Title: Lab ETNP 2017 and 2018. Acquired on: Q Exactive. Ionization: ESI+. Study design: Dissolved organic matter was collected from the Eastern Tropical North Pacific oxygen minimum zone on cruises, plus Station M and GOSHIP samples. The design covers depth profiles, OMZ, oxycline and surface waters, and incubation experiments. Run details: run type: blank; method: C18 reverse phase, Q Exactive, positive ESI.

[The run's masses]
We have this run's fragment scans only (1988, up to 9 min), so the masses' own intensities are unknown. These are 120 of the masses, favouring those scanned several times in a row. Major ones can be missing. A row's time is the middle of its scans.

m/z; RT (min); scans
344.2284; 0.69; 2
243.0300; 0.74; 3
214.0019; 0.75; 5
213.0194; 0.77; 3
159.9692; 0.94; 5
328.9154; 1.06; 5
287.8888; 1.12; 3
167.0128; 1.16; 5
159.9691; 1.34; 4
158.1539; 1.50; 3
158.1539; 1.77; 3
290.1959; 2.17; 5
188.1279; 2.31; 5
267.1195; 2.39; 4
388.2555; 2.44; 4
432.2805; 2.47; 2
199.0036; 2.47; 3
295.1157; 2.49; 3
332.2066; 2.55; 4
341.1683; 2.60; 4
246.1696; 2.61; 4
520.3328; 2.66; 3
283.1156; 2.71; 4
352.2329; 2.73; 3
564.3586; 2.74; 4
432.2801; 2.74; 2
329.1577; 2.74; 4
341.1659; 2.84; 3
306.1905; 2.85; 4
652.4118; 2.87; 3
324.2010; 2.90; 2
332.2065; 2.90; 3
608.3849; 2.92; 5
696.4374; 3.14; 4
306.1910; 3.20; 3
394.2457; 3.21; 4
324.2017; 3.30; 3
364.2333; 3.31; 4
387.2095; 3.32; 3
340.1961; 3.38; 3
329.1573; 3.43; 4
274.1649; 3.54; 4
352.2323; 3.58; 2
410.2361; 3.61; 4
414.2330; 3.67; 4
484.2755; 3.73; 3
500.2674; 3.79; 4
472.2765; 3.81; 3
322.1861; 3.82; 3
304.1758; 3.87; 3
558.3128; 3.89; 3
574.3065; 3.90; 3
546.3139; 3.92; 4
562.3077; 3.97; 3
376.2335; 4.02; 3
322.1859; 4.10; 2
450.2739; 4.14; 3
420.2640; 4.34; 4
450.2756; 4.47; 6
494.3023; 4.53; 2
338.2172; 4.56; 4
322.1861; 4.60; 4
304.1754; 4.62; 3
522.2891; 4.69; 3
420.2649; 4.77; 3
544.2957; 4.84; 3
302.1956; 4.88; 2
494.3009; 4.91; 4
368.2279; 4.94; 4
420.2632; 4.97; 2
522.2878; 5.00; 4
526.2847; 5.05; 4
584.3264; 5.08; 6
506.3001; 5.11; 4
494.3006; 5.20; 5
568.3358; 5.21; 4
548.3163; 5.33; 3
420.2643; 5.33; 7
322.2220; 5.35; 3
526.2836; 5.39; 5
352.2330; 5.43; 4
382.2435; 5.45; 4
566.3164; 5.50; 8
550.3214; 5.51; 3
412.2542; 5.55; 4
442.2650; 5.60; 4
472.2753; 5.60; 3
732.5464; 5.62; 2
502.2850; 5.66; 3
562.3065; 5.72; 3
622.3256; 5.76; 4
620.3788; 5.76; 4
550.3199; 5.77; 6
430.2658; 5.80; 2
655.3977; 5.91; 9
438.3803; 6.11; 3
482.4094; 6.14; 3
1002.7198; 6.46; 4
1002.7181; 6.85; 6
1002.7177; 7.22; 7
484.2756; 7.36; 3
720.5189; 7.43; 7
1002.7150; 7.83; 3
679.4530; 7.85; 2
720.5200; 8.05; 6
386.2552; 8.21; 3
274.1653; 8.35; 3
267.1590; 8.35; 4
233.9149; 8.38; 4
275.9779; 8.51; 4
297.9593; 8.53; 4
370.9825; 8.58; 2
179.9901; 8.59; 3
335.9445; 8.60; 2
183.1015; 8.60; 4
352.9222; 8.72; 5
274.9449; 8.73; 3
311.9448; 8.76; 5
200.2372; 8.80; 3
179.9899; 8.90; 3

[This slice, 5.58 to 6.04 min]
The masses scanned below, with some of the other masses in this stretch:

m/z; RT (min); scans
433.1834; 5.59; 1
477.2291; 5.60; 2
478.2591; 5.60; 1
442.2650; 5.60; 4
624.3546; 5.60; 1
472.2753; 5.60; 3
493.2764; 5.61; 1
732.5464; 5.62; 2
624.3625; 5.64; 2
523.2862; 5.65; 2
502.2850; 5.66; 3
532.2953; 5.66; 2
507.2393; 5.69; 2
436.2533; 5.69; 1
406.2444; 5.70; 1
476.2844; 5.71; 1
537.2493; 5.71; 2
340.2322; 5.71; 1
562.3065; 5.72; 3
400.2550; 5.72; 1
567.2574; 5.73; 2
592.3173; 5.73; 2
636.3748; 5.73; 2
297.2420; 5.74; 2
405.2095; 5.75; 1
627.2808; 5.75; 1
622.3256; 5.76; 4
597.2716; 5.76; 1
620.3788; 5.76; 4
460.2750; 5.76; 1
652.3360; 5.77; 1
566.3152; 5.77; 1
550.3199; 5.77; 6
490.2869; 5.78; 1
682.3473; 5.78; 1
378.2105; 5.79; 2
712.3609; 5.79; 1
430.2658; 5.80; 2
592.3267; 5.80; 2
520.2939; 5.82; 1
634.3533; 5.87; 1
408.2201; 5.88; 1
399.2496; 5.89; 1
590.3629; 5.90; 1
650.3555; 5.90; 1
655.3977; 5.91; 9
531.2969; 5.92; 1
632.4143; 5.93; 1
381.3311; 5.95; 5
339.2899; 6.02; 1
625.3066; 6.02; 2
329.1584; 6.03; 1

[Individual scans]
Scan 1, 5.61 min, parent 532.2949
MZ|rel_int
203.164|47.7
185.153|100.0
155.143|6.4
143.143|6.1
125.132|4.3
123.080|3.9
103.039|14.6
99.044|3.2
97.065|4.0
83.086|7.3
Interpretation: Formula candidates: C26H46NO8S+, score 0.44. Low-mass fragments fit 155.143 C10H19O+, 143.143 C9H19O+, 103.039 C4H7O3+, 83.086 C6H11+.

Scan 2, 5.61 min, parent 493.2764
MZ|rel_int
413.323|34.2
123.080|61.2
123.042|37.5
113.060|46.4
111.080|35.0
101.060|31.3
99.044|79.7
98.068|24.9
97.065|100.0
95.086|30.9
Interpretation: Ion formula probably C22H41N2O10+. Another ion of the same compound would help confirm this. (p = 0.72).
Peaks: 95.086: C7H11+; 97.065: C6H9O+; 99.044: C5H7O2+; 101.060: C5H9O2+; 111.080: C7H11O+; 113.060: C6H9O2+

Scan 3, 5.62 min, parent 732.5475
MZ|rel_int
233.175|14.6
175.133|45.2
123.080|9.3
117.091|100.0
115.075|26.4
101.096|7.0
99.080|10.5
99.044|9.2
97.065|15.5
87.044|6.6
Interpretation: [M+NH4]+ of C36H74O13; best candidate, uncertain: PPG (12), CC(O)COC(C)COC(C)COC(C)COC(C)COC(C)COC(C)COC(C)COC(C)COC(C)COC(C)COC(C)CO. (p = 0.67). Class: Organooxygen compounds.
Possible structures for C36H74O13 [M+NH4]+ (probability): PPG (12), CC(O)COC(C)COC(C)COC(C)COC(C)COC(C)COC(C)COC(C)COC(C)COC(C)COC(C)COC(C)CO (0.67); OCCCOCCCOCCCOCCCOCCCOCCCOCCCOCCCOCCCOCCCOCCCOCCCO (0.05); something else (0.28)
Peaks: 87.044: C4H7O2+; 97.065: C6H9O+; 99.044: C5H7O2+; 99.080: C6H11O+; 101.096: C6H13O+; 115.075: C6H11O2+; 117.091: C6H13O2+; 175.133: C9H19O3+; 233.175: C12H25O4+

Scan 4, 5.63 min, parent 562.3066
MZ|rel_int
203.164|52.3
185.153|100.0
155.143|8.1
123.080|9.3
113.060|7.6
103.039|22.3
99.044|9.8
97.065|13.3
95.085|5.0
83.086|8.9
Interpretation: Formula candidates: C23H48NO14+, score 0.44; C36H40N3O3+, score 0.10. Low-mass fragments fit 155.143 C10H19O+, 113.060 C6H9O2+, 103.039 C4H7O3+, 99.044 C5H7O2+, 97.065 C6H9O+, 83.086 C6H11+.

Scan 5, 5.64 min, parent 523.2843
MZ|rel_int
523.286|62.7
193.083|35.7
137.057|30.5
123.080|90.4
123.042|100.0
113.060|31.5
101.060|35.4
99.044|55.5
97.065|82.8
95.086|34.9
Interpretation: Low-mass fragments fit 113.060 C6H9O2+, 101.060 C5H9O2+, 99.044 C5H7O2+, 97.065 C6H9O+, 95.086 C7H11+.

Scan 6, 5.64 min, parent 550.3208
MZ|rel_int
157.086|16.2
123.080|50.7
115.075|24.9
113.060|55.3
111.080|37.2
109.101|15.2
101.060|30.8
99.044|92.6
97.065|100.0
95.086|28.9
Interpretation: Formula candidates: C26H48NO11+, score 0.30. Low-mass fragments fit 157.086 C8H13O3+, 115.075 C6H11O2+, 113.060 C6H9O2+, 111.080 C7H11O+, 109.101 C8H13+, 101.060 C5H9O2+, 99.044 C5H7O2+, 97.065 C6H9O+, 95.086 C7H11+.

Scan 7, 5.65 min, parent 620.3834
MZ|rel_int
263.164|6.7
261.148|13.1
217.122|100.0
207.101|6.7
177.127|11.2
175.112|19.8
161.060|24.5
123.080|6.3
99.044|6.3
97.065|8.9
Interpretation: Low-mass fragments fit 99.044 C5H7O2+, 97.065 C6H9O+.

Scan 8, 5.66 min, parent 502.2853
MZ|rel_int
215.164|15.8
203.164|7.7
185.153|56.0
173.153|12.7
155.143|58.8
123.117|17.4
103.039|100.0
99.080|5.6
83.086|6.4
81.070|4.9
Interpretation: Ion C21H44NO12+, likely [M+NH4]+ of C21H40O12; structure open. (p = 0.89).
Peaks: 81.070: C6H9+; 83.086: C6H11+; 99.080: C6H11O+; 103.039: C4H7O3+; 155.143: C10H19O+; 173.153: C10H21O2+; 185.153: C11H21O2+; 203.164: C11H23O3+; 215.164: C12H23O3+

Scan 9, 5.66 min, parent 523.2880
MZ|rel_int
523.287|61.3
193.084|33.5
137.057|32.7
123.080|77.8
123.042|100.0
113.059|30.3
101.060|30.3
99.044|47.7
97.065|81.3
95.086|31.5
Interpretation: Ion formula probably C26H44NaO9+. This spectrum alone may not be enough to confirm it. (p = 0.56).
Peaks: 95.086: C7H11+; 97.065: C6H9O+; 99.044: C5H7O2+; 101.060: C5H9O2+; 113.059: C6H9O2+; 123.042: C5H8NaO2+; 137.057: C6H10NaO2+; 193.084: C9H14NaO3+; 523.287: C26H44NaO9+ precursor

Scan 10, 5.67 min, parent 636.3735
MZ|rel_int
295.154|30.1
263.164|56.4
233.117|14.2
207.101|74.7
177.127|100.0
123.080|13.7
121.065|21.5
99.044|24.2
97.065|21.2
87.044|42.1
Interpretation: Formula candidates: C34H54NO10+, score 0.56. Top candidate: [M+NH4]+ of C34H50O10. Under C34H54NO10+: assigned ions: 295.154 C16H23O5+, 263.164 C16H23O3+, 233.117 C14H17O3+, 207.101 C12H15O3+, 177.127 C12H17O+, 121.065 C8H9O+, 99.044 C5H7O2+, 97.065 C6H9O+, 87.044 C4H7O2+.

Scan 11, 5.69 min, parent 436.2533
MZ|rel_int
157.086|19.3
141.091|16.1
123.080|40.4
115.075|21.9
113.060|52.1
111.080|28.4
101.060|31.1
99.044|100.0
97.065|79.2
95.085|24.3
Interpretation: Ion C20H38NO9+, likely [M+NH4]+ of C20H34O9; structure open. (p = 0.87).
Peaks: 95.085: C7H11+; 97.065: C6H9O+; 99.044: C5H7O2+; 101.060: C5H9O2+; 111.080: C7H11O+; 113.060: C6H9O2+; 115.075: C6H11O2+; 157.086: C8H13O3+

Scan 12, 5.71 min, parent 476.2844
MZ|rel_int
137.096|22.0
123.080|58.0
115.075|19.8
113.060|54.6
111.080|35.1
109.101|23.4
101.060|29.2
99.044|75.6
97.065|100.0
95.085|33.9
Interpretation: Ion formula probably C23H42NO9+. A better scan would help confirm this. (p = 0.66).
Peaks: 95.085: C7H11+; 97.065: C6H9O+; 99.044: C5H7O2+; 101.060: C5H9O2+; 109.101: C8H13+; 111.080: C7H11O+; 113.060: C6H9O2+; 115.075: C6H11O2+

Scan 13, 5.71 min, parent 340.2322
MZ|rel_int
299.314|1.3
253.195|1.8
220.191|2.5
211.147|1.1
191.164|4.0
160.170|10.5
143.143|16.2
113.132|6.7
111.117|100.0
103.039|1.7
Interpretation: Formula candidates: C15H34NO7+, score 0.37. Neutral losses: C6H12O6 to 160.170. Low-mass fragments fit 160.170 C9H22NO+, 143.143 C9H19O+, 113.132 C8H17+, 111.117 C8H15+.

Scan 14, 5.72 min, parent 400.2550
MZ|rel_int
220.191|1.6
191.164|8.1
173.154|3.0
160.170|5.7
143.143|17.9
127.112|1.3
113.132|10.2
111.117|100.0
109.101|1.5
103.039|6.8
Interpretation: Low-mass fragments fit 160.170 C9H22NO+, 143.143 C9H19O+, 113.132 C8H17+, 111.117 C8H15+, 103.039 C4H7O3+.

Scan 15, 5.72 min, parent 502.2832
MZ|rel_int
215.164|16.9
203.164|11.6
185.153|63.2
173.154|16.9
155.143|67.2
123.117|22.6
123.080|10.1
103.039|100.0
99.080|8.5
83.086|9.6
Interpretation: Ion C21H44NO12+, likely [M+NH4]+ of C21H40O12; structure open. (p = 0.87).
Peaks: 83.086: C6H11+; 99.080: C6H11O+; 103.039: C4H7O3+; 155.143: C10H19O+; 173.154: C10H21O2+; 185.153: C11H21O2+; 203.164: C11H23O3+; 215.164: C12H23O3+

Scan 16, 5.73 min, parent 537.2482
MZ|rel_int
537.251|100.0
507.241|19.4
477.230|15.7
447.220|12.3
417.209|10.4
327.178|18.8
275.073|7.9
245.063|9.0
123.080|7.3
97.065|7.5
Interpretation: Low-mass fragments fit 97.065 C6H9O+.

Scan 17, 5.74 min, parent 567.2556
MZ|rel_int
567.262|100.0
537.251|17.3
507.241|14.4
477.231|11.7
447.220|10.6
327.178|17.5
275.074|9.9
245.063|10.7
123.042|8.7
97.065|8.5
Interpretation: Low-mass fragments fit 97.065 C6H9O+.

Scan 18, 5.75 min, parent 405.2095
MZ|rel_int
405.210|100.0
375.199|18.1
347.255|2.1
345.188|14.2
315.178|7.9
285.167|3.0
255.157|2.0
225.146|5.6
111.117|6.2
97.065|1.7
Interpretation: Ion formula probably C17H34NaO9+. (p = 0.50).
Peaks: 97.065: C6H9O+; 111.117: C8H15+; 225.146: C11H22NaO3+; 255.157: C12H24NaO4+; 285.167: C13H26NaO5+; 315.178: C14H28NaO6+ (loss of C3H6O3); 345.188: C15H30NaO7+ (loss of C2H4O2); 375.199: C16H32NaO8+ (loss of CH2O); 405.210: C17H34NaO9+ precursor

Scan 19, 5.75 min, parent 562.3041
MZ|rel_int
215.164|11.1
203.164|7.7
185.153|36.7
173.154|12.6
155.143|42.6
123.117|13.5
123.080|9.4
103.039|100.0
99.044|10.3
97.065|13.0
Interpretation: Formula candidates: C27H48NO9S+, score 0.79. Under C27H48NO9S+: peaks explained: 215.164 C12H23O3+, 203.164 C11H23O3+, 185.153 C11H21O2+, 173.154 C10H21O2+, 155.143 C10H19O+, 103.039 C4H7O3+, 99.044 C5H7O2+, 97.065 C6H9O+.

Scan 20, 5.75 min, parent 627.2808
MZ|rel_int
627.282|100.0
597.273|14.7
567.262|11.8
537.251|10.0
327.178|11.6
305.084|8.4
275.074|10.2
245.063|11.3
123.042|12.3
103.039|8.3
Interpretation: Low-mass fragments fit 103.039 C4H7O3+.

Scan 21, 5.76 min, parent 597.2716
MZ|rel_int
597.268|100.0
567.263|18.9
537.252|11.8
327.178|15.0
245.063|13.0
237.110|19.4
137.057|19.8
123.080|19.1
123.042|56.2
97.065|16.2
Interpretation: Neutral losses: C2H4O2 to 537.252. Low-mass fragments fit 97.065 C6H9O+.

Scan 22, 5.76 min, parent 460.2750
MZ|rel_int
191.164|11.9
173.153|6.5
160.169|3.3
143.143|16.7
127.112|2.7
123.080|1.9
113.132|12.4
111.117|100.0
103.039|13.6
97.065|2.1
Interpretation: Ion formula probably C19H42NO11+. Another ion of the same compound would help confirm this. (p = 0.89).
Peaks: 103.039: C4H7O3+; 111.117: C8H15+; 113.132: C8H17+; 143.143: C9H19O+; 173.153: C10H21O2+; 191.164: C10H23O3+

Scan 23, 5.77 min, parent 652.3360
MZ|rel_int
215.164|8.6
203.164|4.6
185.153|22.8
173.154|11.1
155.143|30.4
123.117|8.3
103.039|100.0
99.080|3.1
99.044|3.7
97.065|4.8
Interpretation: Low-mass fragments fit 173.154 C10H21O2+, 155.143 C10H19O+, 103.039 C4H7O3+.

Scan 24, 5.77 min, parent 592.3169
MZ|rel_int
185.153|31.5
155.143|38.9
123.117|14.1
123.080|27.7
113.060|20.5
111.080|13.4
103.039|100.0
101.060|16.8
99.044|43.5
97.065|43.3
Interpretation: Formula candidates: C24H50NO15+, score 0.29. Low-mass fragments fit 155.143 C10H19O+, 113.060 C6H9O2+, 111.080 C7H11O+, 103.039 C4H7O3+, 101.060 C5H9O2+, 99.044 C5H7O2+, 97.065 C6H9O+.

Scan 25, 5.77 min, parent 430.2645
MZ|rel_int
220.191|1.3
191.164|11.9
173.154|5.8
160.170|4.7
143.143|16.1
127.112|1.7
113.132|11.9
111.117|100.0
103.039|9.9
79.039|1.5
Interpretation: Formula candidates: C18H40NO10+, score 0.74. Top candidate: [M+NH4]+ of C18H36O10. Under C18H40NO10+: assigned product ions: 191.164 C10H23O3+, 173.154 C10H21O2+, 160.170 C9H22NO+, 143.143 C9H19O+, 113.132 C8H17+, 111.117 C8H15+, 103.039 C4H7O3+.

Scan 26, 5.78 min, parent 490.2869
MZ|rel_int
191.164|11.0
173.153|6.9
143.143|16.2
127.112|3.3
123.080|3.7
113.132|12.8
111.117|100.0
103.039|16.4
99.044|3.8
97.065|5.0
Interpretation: Ion formula probably C20H44NO12+. Another ion of the same compound would help confirm this. (p = 0.77).
Peaks: 97.065: C6H9O+; 103.039: C4H7O3+; 111.117: C8H15+; 113.132: C8H17+; 143.143: C9H19O+; 173.153: C10H21O2+; 191.164: C10H23O3+

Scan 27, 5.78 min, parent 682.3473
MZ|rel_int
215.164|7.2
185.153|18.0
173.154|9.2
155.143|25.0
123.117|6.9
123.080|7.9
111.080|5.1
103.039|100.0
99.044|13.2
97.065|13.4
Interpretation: Low-mass fragments fit 173.154 C10H21O2+, 155.143 C10H19O+, 111.080 C7H11O+, 103.039 C4H7O3+, 99.044 C5H7O2+, 97.065 C6H9O+.

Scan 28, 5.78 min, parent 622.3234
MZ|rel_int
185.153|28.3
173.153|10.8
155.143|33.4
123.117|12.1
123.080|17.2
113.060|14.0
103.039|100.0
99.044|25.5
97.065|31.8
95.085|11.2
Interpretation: Formula candidates: C32H48NO11+, score 0.35. Low-mass fragments fit 173.153 C10H21O2+, 155.143 C10H19O+, 113.060 C6H9O2+, 103.039 C4H7O3+, 99.044 C5H7O2+, 97.065 C6H9O+, 95.085 C7H11+.

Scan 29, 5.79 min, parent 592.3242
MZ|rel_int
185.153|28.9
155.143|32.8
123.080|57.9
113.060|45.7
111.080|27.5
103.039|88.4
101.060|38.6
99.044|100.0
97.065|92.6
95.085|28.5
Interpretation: Formula candidates: C28H51NO10P+, score 0.59; C30H46N3O9+, score 0.10. Under C28H51NO10P+: assigned product ions: 185.153 C11H21O2+, 155.143 C10H19O+, 113.060 C6H9O2+, 111.080 C7H11O+, 103.039 C4H7O3+, 101.060 C5H9O2+, 99.044 C5H7O2+, 97.065 C6H9O+, 95.085 C7H11+.

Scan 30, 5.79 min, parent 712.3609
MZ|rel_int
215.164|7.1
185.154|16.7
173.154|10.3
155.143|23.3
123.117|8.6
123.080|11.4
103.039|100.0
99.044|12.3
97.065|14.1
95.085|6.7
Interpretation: Formula candidates: C28H58NO19+, score 0.25. Low-mass fragments fit 173.154 C10H21O2+, 155.143 C10H19O+, 103.039 C4H7O3+, 99.044 C5H7O2+, 97.065 C6H9O+, 95.085 C7H11+.

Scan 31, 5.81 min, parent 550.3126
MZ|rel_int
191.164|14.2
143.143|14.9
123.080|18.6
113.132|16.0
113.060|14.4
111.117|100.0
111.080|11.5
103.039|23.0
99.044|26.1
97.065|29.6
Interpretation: Formula candidates: C28H44N3O8+, score 0.40; C26H49NO9P+, score 0.11. Low-mass fragments fit 143.143 C9H19O+, 113.132 C8H17+, 113.060 C6H9O2+, 111.117 C8H15+, 111.080 C7H11O+, 103.039 C4H7O3+, 99.044 C5H7O2+, 97.065 C6H9O+.

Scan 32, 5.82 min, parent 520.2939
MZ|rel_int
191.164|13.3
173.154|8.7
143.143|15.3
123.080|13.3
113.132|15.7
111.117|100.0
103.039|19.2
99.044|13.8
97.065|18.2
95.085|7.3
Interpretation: Ion formula probably C25H46NO8S+. (p = 0.58).
Peaks: 95.085: C7H11+; 97.065: C6H9O+; 99.044: C5H7O2+; 103.039: C4H7O3+; 111.117: C8H15+; 113.132: C8H17+; 143.143: C9H19O+; 173.154: C10H21O2+; 191.164: C10H23O3+

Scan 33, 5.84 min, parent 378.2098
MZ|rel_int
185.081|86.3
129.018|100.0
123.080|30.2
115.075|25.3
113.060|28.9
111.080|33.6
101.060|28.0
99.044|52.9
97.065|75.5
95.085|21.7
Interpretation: Low-mass fragments fit 115.075 C6H11O2+, 113.060 C6H9O2+, 111.080 C7H11O+, 101.060 C5H9O2+, 99.044 C5H7O2+, 97.065 C6H9O+, 95.085 C7H11+.

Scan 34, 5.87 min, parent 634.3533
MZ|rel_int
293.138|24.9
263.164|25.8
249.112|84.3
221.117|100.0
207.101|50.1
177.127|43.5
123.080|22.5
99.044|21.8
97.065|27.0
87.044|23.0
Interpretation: Low-mass fragments fit 99.044 C5H7O2+, 97.065 C6H9O+, 87.044 C4H7O2+.

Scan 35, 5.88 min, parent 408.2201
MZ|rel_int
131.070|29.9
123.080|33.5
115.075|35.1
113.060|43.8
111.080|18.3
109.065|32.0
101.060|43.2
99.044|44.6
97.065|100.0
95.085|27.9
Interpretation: Formula candidates: C22H34NO4S+, score 0.88. Top candidate: [M+H]+ of C22H33NO4S. Under C22H34NO4S+: peaks explained: 115.075 C6H11O2+, 113.060 C6H9O2+, 111.080 C7H11O+, 109.065 C7H9O+, 101.060 C5H9O2+, 99.044 C5H7O2+, 97.065 C6H9O+, 95.085 C7H11+.

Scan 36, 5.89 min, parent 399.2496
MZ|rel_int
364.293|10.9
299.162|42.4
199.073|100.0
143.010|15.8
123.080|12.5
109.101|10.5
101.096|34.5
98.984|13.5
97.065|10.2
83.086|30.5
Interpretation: Likely Tri(butoxyethyl)phosphate, CCCCOCCOP(=O)(OCCOCCCC)OCCOCCCC (C18H39O7P, [M+H]+). (p = 0.90). Class: Organic phosphoric acids and derivatives.
Possible structures for C18H39O7P [M+H]+ (probability): Tri(butoxyethyl)phosphate, CCCCOCCOP(=O)(OCCOCCCC)OCCOCCCC (0.90); something else (0.10)
Peaks: 83.086: C6H11+; 97.065: C6H9O+; 98.984: H4O4P+; 101.096: C6H13O+; 109.101: C8H13+; 143.010: C2H8O5P+; 199.073: C6H16O5P+; 299.162: C12H28O6P+

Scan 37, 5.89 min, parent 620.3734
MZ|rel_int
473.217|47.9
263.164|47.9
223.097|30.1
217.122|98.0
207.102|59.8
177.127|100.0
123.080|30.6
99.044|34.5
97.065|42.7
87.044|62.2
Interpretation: Formula candidates: C41H50NO4+, score 0.59. Under C41H50NO4+: fragments: 263.164 C16H23O3+, 223.097 C12H15O4+, 217.122 C14H17O2+, 207.102 C12H15O3+, 177.127 C12H17O+, 99.044 C5H7O2+, 97.065 C6H9O+, 87.044 C4H7O2+.

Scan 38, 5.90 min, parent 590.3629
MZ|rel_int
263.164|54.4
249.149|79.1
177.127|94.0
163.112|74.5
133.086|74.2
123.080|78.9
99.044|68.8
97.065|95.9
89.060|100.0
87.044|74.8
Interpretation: Low-mass fragments fit 163.112 C11H15O+, 133.086 C6H13O3+, 99.044 C5H7O2+, 97.065 C6H9O+, 89.060 C4H9O2+, 87.044 C4H7O2+. Possible markers: 133.086 (polyethylene glycol unit), 89.060 (polyethylene glycol unit).

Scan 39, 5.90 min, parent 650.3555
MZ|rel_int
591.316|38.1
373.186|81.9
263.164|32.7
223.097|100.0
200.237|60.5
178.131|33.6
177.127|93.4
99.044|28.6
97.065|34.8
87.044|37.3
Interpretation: Formula candidates: C34H52NO11+, score 0.12. Low-mass fragments fit 99.044 C5H7O2+, 97.065 C6H9O+, 87.044 C4H7O2+.

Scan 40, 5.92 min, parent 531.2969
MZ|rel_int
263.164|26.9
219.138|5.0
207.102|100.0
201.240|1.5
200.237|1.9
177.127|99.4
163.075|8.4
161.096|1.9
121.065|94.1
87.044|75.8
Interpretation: Likely Cc1cc(CCC(=O)OCCOCCOCCOC(=O)CCc2cc(C)c(O)c(C(C)(C)C)c2)ccc1O (C30H42O8, [M+H]+). (p = 0.72). Class: Benzene and substituted derivatives.
Possible structures for C30H42O8 [M+H]+ (probability): Cc1cc(CCC(=O)OCCOCCOCCOC(=O)CCc2cc(C)c(O)c(C(C)(C)C)c2)ccc1O (0.72); something else (0.28)
Peaks: 87.044: C4H7O2+; 121.065: C8H9O+; 163.075: C10H11O2+; 177.127: C12H17O+; 207.102: C12H15O3+; 219.138: C14H19O2+; 263.164: C16H23O3+

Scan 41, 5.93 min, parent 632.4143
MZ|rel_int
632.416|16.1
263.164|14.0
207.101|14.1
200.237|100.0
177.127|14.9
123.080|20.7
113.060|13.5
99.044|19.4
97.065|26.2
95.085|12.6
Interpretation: Formula candidates: C36H58NO8+, score 0.33. Low-mass fragments fit 113.060 C6H9O2+, 99.044 C5H7O2+, 97.065 C6H9O+, 95.085 C7H11+.

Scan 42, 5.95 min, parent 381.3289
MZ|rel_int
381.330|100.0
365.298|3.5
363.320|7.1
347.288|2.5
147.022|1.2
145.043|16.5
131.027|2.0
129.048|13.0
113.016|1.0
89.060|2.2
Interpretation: Low-mass fragments fit 89.060 C4H9O2+.

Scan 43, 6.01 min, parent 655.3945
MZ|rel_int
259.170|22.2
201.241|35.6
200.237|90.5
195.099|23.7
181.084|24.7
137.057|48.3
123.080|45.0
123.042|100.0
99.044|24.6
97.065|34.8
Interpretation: Low-mass fragments fit 99.044 C5H7O2+, 97.065 C6H9O+.

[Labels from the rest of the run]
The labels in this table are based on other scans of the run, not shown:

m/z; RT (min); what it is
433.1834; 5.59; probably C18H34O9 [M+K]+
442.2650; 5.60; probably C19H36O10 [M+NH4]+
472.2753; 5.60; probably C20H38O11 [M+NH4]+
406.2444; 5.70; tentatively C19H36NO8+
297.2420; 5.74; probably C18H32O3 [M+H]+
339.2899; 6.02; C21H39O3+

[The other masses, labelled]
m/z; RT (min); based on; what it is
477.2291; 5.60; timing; probably [M+Na]+ of the molecule that gives 472.2753 (C20H38O11)
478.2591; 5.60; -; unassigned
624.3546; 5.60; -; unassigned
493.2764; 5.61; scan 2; tentatively C22H41N2O10+
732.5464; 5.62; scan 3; tentatively PPG (12), C36H74O13 [M+NH4]+, usually a lab contaminant
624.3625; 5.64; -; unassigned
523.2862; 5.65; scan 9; tentatively C26H44NaO9+
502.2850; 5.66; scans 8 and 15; probably C21H40O12 [M+NH4]+
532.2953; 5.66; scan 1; unassigned
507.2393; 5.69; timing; probably [M+Na]+ of the molecule that gives 502.2850 (C21H40O12)
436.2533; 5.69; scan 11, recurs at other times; probably C20H34O9 [M+NH4]+ (perhaps background, or a peak's tail)
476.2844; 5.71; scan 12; tentatively C23H42NO9+
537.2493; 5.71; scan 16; unassigned
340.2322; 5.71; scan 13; unassigned
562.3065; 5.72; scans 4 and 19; unassigned
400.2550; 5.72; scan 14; unassigned
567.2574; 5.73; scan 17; unassigned
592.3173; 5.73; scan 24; unassigned
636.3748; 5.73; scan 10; unassigned
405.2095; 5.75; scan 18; tentatively C17H34NaO9+
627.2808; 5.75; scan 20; unassigned
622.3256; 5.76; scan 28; unassigned
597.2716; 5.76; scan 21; unassigned
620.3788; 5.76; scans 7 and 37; unassigned
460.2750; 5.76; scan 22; tentatively C19H42NO11+
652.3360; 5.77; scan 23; unassigned
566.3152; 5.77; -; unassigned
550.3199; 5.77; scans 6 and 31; unassigned
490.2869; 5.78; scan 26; tentatively C20H44NO12+
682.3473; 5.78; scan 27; unassigned
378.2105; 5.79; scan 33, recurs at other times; unassigned (perhaps background, or a peak's tail)
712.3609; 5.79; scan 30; unassigned
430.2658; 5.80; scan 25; unassigned
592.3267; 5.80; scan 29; unassigned
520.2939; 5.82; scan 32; tentatively C25H46NO8S+
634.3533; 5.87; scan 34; unassigned
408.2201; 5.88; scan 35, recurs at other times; unassigned (perhaps background, or a peak's tail)
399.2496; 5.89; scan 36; likely Tri(butoxyethyl)phosphate, C18H39O7P [M+H]+, usually a lab contaminant
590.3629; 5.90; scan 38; unassigned
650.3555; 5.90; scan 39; unassigned
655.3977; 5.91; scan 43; unassigned
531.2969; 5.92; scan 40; likely Cc1cc(CCC(=O)OCCOCCOCCOC(=O)CCc2cc(C)c(O)c(C(C)(C)C)c2)ccc1O, C30H42O8 [M+H]+, usually a lab contaminant
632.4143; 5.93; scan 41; unassigned
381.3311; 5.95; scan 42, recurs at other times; unassigned (perhaps background, or a peak's tail)
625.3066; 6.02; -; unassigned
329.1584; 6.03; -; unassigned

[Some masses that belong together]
- At 5.60 min, 2 masses probably come from one molecule, C20H38O11: 472.2753 [M+NH4]+ and 477.2291 [M+Na]+.
- At 5.66 min, 2 masses probably come from one molecule, C21H40O12: 502.2850 [M+NH4]+ and 507.2393 [M+Na]+.